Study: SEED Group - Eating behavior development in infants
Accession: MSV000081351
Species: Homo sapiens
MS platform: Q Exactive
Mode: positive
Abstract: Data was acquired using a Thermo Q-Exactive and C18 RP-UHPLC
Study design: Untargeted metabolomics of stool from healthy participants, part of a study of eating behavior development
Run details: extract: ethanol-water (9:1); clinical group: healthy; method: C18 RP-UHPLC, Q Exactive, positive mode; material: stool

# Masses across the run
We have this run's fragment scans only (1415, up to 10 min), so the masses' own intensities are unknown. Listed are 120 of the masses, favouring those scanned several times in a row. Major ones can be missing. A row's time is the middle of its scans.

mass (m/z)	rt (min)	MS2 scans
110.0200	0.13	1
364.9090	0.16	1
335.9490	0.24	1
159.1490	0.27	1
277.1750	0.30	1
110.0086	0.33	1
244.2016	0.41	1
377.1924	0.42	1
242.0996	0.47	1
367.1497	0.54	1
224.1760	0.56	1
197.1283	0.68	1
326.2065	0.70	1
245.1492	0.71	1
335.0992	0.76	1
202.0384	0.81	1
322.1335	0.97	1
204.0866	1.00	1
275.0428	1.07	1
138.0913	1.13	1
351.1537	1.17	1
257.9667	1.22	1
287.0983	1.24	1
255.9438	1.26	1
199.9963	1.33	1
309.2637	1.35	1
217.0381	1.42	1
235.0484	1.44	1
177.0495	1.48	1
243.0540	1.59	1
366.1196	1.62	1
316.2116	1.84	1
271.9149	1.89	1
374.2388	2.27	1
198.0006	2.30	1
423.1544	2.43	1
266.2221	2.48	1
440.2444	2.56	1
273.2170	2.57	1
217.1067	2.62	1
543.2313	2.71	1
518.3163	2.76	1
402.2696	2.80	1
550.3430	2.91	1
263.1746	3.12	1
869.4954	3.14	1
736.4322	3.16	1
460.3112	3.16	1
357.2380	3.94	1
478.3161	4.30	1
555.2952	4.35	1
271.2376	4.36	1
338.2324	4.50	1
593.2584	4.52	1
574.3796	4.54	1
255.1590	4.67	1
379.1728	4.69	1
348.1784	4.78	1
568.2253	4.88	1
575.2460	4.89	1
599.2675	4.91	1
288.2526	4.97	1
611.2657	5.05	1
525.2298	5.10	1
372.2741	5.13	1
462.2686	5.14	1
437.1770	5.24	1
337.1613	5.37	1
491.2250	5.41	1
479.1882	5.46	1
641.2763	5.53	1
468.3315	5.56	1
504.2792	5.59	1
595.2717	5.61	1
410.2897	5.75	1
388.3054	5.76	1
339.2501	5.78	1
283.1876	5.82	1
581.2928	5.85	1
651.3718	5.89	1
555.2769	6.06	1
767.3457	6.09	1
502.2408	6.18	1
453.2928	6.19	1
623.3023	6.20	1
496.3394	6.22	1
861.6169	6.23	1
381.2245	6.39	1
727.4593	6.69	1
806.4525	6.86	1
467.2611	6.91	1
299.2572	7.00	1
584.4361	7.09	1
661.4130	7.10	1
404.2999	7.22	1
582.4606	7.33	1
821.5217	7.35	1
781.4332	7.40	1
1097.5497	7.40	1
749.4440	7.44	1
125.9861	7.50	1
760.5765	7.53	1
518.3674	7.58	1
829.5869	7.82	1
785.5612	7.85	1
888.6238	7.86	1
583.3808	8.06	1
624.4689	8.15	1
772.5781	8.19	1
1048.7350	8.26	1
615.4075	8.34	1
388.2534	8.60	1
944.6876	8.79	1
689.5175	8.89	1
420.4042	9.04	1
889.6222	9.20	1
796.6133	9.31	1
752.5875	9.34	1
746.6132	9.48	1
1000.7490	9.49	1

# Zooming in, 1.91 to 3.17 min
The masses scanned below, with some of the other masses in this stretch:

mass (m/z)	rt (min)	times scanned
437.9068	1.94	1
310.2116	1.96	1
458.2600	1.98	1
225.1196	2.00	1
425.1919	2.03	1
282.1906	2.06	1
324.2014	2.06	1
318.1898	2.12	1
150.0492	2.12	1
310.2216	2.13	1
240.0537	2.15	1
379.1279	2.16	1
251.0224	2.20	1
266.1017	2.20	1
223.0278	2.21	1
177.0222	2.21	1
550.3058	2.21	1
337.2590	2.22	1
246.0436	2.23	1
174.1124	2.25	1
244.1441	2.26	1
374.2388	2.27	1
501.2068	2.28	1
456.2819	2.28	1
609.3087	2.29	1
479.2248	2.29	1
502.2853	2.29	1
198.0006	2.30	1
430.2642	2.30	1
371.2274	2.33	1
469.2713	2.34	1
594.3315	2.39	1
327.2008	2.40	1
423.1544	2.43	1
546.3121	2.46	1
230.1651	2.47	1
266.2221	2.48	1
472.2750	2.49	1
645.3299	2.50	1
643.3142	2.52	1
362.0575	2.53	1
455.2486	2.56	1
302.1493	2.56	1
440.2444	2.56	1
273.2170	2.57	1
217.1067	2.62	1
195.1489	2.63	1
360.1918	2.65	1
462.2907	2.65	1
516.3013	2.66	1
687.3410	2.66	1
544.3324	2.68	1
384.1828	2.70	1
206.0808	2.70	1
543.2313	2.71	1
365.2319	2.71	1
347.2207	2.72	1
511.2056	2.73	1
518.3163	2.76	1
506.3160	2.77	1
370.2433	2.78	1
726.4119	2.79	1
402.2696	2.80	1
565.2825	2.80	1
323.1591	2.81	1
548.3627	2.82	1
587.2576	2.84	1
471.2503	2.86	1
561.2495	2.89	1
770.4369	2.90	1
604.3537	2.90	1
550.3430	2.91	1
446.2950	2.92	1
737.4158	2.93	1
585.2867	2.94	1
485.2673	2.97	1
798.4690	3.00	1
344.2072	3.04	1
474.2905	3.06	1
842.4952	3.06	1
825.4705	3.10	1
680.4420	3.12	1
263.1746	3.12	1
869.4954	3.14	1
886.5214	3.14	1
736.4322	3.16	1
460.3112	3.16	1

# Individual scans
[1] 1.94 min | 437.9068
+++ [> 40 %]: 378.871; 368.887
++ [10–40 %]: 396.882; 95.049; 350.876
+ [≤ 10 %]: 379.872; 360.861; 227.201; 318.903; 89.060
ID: Likely inorganic or metal-containing ion. (p = 0.80)

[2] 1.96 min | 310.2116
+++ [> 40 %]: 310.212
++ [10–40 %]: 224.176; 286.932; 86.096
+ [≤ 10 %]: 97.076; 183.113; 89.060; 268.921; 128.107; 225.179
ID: Tentative composition C16H28N3O3+. A better scan would help confirm this. (p = 0.81).
Fragment ions: 86.096 C5H12N+; 97.076 C5H9N2+; 128.107 C7H14NO+; 183.113 C9H15N2O2+; 224.176 C12H22N3O+ (C4H6O2 lost); 310.212 C16H28N3O3+ (precursor)

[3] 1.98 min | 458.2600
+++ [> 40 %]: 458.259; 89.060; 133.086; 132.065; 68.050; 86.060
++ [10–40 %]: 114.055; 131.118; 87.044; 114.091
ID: Likely formula C19H39NO11 ([M+H]+, ion C19H40NO11+). (p = 0.77).
Fragment ions: 68.050 C4H6N+; 86.060 C4H8NO+; 87.044 C4H7O2+; 89.060 C4H9O2+; 114.055 C5H8NO2+; 114.091 C6H12NO+; 132.065 C5H10NO3+; 458.259 C19H40NO11+ (precursor)

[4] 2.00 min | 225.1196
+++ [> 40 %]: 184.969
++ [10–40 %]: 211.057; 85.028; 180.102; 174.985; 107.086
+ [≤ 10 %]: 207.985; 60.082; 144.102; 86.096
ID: Low-mass fragments fit 144.102 C7H14NO2+, 86.096 C5H12N+, 85.028 C4H5O2+. Possible markers: 85.028 (the acylcarnitine marker).

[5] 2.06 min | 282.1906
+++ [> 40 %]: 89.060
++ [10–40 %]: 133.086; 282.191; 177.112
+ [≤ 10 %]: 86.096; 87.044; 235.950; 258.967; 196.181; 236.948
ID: Likely 18-Crown-6, C1COCCOCCOCCOCCOCCO1 (C12H24O6, [M+NH4]+). (p = 0.78).
Fragment ions: 87.044 C4H7O2+; 89.060 C4H9O2+; 177.112 C8H17O4+; 282.191 C12H28NO6+ (precursor)
Chance of each structure for C12H24O6 [M+NH4]+: 0.78 18-Crown-6, C1COCCOCCOCCOCCOCCO1; 0.22 not listed

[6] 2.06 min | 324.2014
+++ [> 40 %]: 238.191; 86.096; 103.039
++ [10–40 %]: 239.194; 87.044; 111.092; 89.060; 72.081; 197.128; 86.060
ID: Tentative composition C14H30NO7+. This ion alone may not settle the call. (p = 0.78).
Fragment ions: 72.081 C4H10N+; 86.060 C4H8NO+; 86.096 C5H12N+; 87.044 C4H7O2+; 89.060 C4H9O2+; 103.039 C4H7O3+

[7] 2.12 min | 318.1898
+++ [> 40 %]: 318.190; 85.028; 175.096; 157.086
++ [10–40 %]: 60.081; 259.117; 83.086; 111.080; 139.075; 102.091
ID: A weak lead: CAR 8:1;O2, C15H27NO6, [M+H]+. (p = 0.67).
Fragment ions: 60.081 C3H10N+; 83.086 C6H11+; 85.028 C4H5O2+; 102.091 C5H12NO+; 111.080 C7H11O+; 139.075 C8H11O2+; 157.086 C8H13O3+; 175.096 C8H15O4+; 259.117 C12H19O6+ (C3H9N lost); 318.190 C15H28NO6+ (precursor)

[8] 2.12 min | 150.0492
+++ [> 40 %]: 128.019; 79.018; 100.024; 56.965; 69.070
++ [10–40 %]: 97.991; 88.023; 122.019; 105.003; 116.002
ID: Precursor loses C2H4 to 122.019.

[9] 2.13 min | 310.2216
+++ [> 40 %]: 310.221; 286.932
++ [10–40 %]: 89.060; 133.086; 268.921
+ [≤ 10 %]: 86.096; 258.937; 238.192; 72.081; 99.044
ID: Tentative composition C14H32NO6+. A better scan would help confirm this. (p = 0.77).
Fragment ions: 72.081 C4H10N+; 86.096 C5H12N+; 89.060 C4H9O2+; 99.044 C5H7O2+; 310.221 C14H32NO6+ (precursor)

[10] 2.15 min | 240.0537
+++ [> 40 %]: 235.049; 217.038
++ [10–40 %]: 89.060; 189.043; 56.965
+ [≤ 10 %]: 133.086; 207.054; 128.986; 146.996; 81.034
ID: Likely metal adduct ion. (p = 0.52)

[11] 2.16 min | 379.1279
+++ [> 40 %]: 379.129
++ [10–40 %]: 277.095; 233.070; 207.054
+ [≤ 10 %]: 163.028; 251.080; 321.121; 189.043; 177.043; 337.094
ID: Likely metal adduct ion. (p = 0.53)

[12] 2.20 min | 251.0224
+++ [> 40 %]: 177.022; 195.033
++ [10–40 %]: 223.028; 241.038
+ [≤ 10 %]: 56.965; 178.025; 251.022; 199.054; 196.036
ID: Probably not a sample metabolite as such: calcium adduct ion, CaC10H11O5+. (p = 0.95)

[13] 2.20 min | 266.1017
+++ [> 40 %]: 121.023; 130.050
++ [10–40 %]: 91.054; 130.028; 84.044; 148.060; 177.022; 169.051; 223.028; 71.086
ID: Composition C13H16NO5+; not identified further. (p = 0.96). Class: Carboxylic acids and derivatives.
Fragment ions: 71.086 C5H11+; 84.044 C4H6NO+; 91.054 C7H7+; 130.050 C5H8NO3+; 148.060 C5H10NO4+; 169.051 C11H7NO+•

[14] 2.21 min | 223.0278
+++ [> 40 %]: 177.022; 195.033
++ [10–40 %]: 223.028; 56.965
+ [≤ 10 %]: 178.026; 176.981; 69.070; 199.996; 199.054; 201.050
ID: Probably not a sample metabolite as such: calcium adduct ion, CaC9H11O4+. (p = 0.56)

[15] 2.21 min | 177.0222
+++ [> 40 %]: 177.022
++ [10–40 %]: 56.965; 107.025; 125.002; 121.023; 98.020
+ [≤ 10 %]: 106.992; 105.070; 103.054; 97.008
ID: Probably not a sample metabolite as such: calcium adduct ion, CaC8H9O2+. (p = 0.55)

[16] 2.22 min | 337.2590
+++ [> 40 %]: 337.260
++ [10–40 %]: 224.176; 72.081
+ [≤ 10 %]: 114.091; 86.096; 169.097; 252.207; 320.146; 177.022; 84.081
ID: Tentative composition C18H33N4O2+. A better scan would help confirm this. (p = 0.74).
Fragment ions: 72.081 C4H10N+; 84.081 C5H10N+; 86.096 C5H12N+; 114.091 C6H12NO+; 169.097 C8H13N2O2+; 224.176 C12H22N3O+; 252.207 C14H26N3O+ (C4H7NO lost); 337.260 C18H33N4O2+ (precursor)

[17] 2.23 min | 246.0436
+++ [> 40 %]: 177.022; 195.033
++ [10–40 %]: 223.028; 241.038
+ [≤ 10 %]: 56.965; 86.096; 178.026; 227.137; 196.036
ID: Probably not a sample metabolite as such: calcium adduct ion, CaC11H12NO3+. (p = 0.63)

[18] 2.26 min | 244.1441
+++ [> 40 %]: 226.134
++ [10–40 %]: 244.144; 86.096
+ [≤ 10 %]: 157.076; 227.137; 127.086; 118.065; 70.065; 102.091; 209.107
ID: Likely formula C14H17N3O ([M+H]+, ion C14H18N3O+). (p = 0.88).
Fragment ions: 86.096 C5H12N+; 118.065 C8H8N+; 127.086 C6H11N2O+; 157.076 C10H9N2+ (C4H9NO lost); 226.134 C14H16N3+ (H2O lost); 244.144 C14H18N3O+ (precursor)
Chance of each structure for C14H17N3O [M+H]+: 0.13 OC(C1=NCCCCN1)c1c[nH]c2ccccc12 (in silico); 0.87 not listed

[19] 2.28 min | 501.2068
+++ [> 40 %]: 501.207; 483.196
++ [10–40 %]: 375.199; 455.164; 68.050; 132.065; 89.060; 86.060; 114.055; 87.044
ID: Likely formula C18H39O12P ([M+Na]+, ion C18H39NaO12P+). This ion alone may not settle the call. (p = 0.71).
Fragment ions: 87.044 C4H7O2+; 89.060 C4H9O2+; 375.199 C16H32NaO8+; 455.164 C16H33NaO11P+ (C2H6O lost); 483.196 C18H37NaO11P+ (H2O lost); 501.207 C18H39NaO12P+ (precursor)

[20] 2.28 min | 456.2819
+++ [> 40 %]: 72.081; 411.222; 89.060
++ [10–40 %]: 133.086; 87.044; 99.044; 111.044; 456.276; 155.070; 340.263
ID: Low-mass fragments fit 155.070 C8H11O3+, 111.044 C6H7O2+, 99.044 C5H7O2+, 89.060 C4H9O2+, 87.044 C4H7O2+, 72.081 C4H10N+. Possible markers: 89.060 (polyethylene glycol unit).

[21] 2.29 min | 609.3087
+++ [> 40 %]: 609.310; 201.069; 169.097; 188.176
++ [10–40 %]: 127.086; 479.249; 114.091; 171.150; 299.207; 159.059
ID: Low-mass fragments fit 171.150 C9H19N2O+, 169.097 C8H13N2O2+, 114.091 C6H12NO+.

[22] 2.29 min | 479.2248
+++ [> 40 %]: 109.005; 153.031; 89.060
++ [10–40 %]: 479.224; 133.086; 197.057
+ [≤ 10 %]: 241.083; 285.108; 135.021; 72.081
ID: Comes out with scan 19, and the two masses fit one molecule, C18H39O12P, as [M+Na]+ there and [M+H]+ here. That would make the ion C18H40O12P+.
Fragment ions: 89.060 C4H9O2+; 109.005 C2H6O3P+; 135.021 C4H8O3P+; 153.031 C4H10O4P+; 197.057 C6H14O5P+; 241.083 C8H18O6P+; 285.108 C10H22O7P+; 479.224 C18H40O12P+ (precursor)
Chance of each structure for C18H39O12P [M+H]+: 0.16 O=P(O)(O)CCOCCOCCOCCOCCOCCOCCOCCOCCO (in silico); 0.10 tris[2-[2-(2-hydroxyethoxy)ethoxy]ethyl] phosphite, OCCOCCOCCOP(OCCOCCOCCO)OCCOCCOCCO; 0.74 not listed

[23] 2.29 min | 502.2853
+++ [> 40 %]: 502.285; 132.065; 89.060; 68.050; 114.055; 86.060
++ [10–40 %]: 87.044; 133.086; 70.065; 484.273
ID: Tentative composition C21H44NO12+. (p = 0.70).
Fragment ions: 68.050 C4H6N+; 70.065 C4H8N+; 86.060 C4H8NO+; 87.044 C4H7O2+; 89.060 C4H9O2+; 114.055 C5H8NO2+; 132.065 C5H10NO3+; 484.273 C21H42NO11+ (H2O lost); 502.285 C21H44NO12+ (precursor)

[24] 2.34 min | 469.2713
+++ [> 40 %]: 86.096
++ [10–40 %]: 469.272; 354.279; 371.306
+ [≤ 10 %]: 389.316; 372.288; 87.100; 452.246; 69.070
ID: Low-mass fragments fit 86.096 C5H12N+. Possible markers: 86.096 (leucine or isoleucine immonium). Ranked ion formulas (unconfirmed): C24H41N2O5S+ 0.47.

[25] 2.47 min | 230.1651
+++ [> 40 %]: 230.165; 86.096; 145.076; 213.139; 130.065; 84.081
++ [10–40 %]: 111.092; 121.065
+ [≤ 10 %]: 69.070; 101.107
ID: Likely formula C14H19N3 ([M+H]+, ion C14H20N3+). (p = 0.71).
Fragment ions: 69.070 C5H9+; 84.081 C5H10N+; 86.096 C5H12N+; 101.107 C5H13N2+; 111.092 C6H11N2+; 130.065 C9H8N+; 145.076 C9H9N2+ (C5H11N lost); 213.139 C14H17N2+ (NH3 lost); 230.165 C14H20N3+ (precursor)

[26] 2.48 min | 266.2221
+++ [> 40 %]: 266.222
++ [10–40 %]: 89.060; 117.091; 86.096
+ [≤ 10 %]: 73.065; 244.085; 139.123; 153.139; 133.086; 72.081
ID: Low-mass fragments fit 153.139 C9H17N2+, 139.123 C8H15N2+, 86.096 C5H12N+, 73.065 C4H9O+, 72.081 C4H10N+. Possible markers: 86.096 (leucine or isoleucine immonium).

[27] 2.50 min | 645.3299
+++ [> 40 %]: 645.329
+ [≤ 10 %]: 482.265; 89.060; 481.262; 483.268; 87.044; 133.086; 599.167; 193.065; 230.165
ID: Low-mass fragments fit 89.060 C4H9O2+, 87.044 C4H7O2+. Possible markers: 89.060 (polyethylene glycol unit).

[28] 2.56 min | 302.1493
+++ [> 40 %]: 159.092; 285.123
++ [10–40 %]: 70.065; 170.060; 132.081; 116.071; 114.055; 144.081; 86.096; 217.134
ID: [M+H]+ of C16H19N3O3: trp-pro, NC(Cc1c[nH]c2ccccc12)C(=O)N1CCCC1C(=O)O, or an isomer much like it. (p = 0.91).
Fragment ions: 70.065 C4H8N+; 86.096 C5H12N+; 114.055 C5H8NO2+; 116.071 C5H10NO2+; 132.081 C9H10N+; 144.081 C10H10N+; 159.092 C10H11N2+; 170.060 C11H8NO+; 217.134 C13H17N2O+ (C3H3NO2 lost); 285.123 C16H17N2O3+ (NH3 lost)

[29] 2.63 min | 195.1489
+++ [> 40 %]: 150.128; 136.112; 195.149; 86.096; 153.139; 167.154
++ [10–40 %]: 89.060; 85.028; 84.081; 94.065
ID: Composition C11H19N2O+; not identified further. (p = 0.97).
Fragment ions: 84.081 C5H10N+; 86.096 C5H12N+; 94.065 C6H8N+; 136.112 C9H14N+ (C2H5NO lost); 150.128 C10H16N+ (CH3NO lost); 153.139 C9H17N2+ (C2H2O lost); 167.154 C10H19N2+ (CO lost); 195.149 C11H19N2O+ (precursor)

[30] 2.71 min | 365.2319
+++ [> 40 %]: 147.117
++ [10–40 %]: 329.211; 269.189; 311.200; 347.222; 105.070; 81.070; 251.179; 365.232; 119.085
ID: Composition C21H33O5+; not identified further. (p = 1.00).
Fragment ions: 81.070 C6H9+; 105.070 C8H9+; 119.085 C9H11+; 147.117 C11H15+; 251.179 C19H23+; 269.189 C19H25O+; 311.200 C21H27O2+ (3 H2O lost); 329.211 C21H29O3+ (2 H2O lost); 347.222 C21H31O4+ (H2O lost); 365.232 C21H33O5+ (precursor)

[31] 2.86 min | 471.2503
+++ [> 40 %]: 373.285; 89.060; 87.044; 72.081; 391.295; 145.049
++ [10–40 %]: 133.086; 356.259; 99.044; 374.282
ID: Precursor loses SO3 to 391.295. Low-mass fragments fit 99.044 C5H7O2+, 89.060 C4H9O2+, 87.044 C4H7O2+, 72.081 C4H10N+. Possible markers: 89.060 (polyethylene glycol unit). Ranked ion formulas (unconfirmed): C23H39N2O6S+ 0.09.

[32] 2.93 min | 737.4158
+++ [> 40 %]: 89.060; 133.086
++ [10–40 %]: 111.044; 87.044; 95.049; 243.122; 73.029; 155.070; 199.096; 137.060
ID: Tentative composition C32H65O18+. This ion alone may not settle the call. (p = 0.59).
Fragment ions: 73.029 C3H5O2+; 87.044 C4H7O2+; 89.060 C4H9O2+; 95.049 C6H7O+; 111.044 C6H7O2+; 137.060 C8H9O2+; 155.070 C8H11O3+; 199.096 C10H15O4+; 243.122 C12H19O5+

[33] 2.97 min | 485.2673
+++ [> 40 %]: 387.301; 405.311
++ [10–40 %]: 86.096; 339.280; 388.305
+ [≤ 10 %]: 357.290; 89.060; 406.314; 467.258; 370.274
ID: Precursor loses SO3 to 405.311. Low-mass fragments fit 86.096 C5H12N+. Possible markers: 86.096 (leucine or isoleucine immonium). Ranked ion formulas (unconfirmed): C24H41N2O6S+ 0.42.

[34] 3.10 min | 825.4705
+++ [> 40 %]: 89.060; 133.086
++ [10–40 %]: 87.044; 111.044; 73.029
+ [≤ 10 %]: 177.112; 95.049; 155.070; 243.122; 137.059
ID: Low-mass fragments fit 155.070 C8H11O3+, 111.044 C6H7O2+, 95.049 C6H7O+, 89.060 C4H9O2+, 87.044 C4H7O2+, 73.029 C3H5O2+. Possible markers: 89.060 (polyethylene glycol unit).

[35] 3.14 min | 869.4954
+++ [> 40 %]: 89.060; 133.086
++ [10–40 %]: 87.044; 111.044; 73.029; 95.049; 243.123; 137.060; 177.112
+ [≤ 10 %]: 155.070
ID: Low-mass fragments fit 155.070 C8H11O3+, 111.044 C6H7O2+, 95.049 C6H7O+, 89.060 C4H9O2+, 87.044 C4H7O2+, 73.029 C3H5O2+. Possible markers: 89.060 (polyethylene glycol unit).

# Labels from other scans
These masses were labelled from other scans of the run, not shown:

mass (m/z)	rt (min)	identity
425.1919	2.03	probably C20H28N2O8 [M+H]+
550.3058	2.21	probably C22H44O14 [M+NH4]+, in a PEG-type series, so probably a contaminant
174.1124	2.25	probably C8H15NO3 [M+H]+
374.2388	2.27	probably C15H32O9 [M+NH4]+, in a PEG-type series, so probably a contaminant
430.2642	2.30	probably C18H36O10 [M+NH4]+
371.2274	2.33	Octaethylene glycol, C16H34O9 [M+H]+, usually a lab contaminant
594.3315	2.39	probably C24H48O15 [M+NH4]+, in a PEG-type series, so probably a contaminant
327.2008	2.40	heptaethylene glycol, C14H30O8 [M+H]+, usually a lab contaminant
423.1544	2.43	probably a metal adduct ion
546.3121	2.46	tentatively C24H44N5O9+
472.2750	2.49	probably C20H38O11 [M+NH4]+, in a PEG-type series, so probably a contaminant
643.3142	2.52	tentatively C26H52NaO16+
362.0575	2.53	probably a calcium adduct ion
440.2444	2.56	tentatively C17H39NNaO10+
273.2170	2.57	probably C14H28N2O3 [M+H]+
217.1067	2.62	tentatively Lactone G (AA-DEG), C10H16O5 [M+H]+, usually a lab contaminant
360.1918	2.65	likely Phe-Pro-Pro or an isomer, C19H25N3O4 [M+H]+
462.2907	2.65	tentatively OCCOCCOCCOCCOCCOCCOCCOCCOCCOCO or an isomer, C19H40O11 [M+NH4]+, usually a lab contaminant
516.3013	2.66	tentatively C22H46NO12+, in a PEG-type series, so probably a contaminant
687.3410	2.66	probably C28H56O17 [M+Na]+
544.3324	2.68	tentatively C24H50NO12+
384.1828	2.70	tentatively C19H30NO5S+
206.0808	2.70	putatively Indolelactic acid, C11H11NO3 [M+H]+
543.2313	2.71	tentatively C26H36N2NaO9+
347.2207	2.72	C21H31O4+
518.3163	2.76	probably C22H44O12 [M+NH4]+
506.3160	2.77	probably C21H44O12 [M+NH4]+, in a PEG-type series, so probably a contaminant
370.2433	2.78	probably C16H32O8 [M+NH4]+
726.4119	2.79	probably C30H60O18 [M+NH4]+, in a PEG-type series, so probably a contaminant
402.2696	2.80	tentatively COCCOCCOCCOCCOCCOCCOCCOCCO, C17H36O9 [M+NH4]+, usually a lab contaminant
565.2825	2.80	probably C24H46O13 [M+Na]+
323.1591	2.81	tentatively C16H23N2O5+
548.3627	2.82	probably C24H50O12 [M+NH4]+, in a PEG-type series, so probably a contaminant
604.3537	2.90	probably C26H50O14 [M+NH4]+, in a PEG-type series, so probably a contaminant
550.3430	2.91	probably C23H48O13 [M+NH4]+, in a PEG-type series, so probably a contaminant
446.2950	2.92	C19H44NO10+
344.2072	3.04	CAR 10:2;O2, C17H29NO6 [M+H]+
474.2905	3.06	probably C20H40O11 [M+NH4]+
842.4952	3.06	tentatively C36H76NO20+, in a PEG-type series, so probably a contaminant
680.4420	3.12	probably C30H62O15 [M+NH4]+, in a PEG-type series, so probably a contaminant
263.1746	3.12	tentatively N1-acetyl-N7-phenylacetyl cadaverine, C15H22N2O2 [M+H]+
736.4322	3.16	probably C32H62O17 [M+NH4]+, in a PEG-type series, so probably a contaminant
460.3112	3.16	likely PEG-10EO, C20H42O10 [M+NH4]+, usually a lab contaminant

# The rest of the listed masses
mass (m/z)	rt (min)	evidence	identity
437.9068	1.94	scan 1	probably an inorganic or metal-containing ion
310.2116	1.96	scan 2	tentatively C16H28N3O3+
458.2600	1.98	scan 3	probably C19H39NO11 [M+H]+
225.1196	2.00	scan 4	unassigned
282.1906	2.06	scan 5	likely 18-Crown-6, C12H24O6 [M+NH4]+, usually a lab contaminant
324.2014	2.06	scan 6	tentatively C14H30NO7+
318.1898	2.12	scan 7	tentatively CAR 8:1;O2, C15H27NO6 [M+H]+
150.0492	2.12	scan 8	unassigned
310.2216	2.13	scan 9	tentatively C14H32NO6+
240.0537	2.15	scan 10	probably a metal adduct ion
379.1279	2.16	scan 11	probably a metal adduct ion
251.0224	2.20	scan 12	probably a calcium adduct ion
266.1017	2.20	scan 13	C13H16NO5+
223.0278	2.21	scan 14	probably a calcium adduct ion
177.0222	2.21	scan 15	probably a calcium adduct ion
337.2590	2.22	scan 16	tentatively C18H33N4O2+
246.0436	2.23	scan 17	probably a calcium adduct ion
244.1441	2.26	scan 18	probably C14H17N3O [M+H]+
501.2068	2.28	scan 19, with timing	probably [M+Na]+ of the molecule that gives 479.2248 (C18H39O12P)
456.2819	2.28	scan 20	unassigned
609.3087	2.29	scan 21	unassigned
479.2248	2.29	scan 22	probably C18H39O12P [M+H]+
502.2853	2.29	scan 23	tentatively C21H44NO12+
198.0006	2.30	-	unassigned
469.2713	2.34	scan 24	unassigned
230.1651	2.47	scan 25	probably C14H19N3 [M+H]+
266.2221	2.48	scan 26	unassigned
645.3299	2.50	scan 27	unassigned
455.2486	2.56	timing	probably [M+H]+ of the molecule that gives 472.2750 (C20H38O11), in a PEG-type series, so probably a contaminant
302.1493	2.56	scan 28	trp-pro or an isomer, C16H19N3O3 [M+H]+
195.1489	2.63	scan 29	C11H19N2O+
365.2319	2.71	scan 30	C21H33O5+
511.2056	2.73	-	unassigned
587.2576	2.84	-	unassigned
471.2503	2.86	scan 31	unassigned
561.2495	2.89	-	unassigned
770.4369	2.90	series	probably a PEG-type polymer or detergent, in a series with steps of C2H4O
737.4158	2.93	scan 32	tentatively C32H65O18+
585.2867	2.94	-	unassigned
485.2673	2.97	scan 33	unassigned
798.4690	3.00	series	probably a PEG-type polymer or detergent, in a series with steps of C2H4O
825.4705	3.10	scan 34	unassigned
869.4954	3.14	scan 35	unassigned
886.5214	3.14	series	probably a PEG-type polymer or detergent, in a series with steps of C2H4O

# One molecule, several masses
- At 2.29 min, 2 masses probably come from one molecule, C18H39O12P: 479.2248 [M+H]+ and 501.2068 [M+Na]+.
- At 2.49 min, 2 masses probably come from one molecule, C20H38O11, in a PEG-type series, so probably a contaminant: 472.2750 [M+NH4]+ and 455.2486 [M+H]+.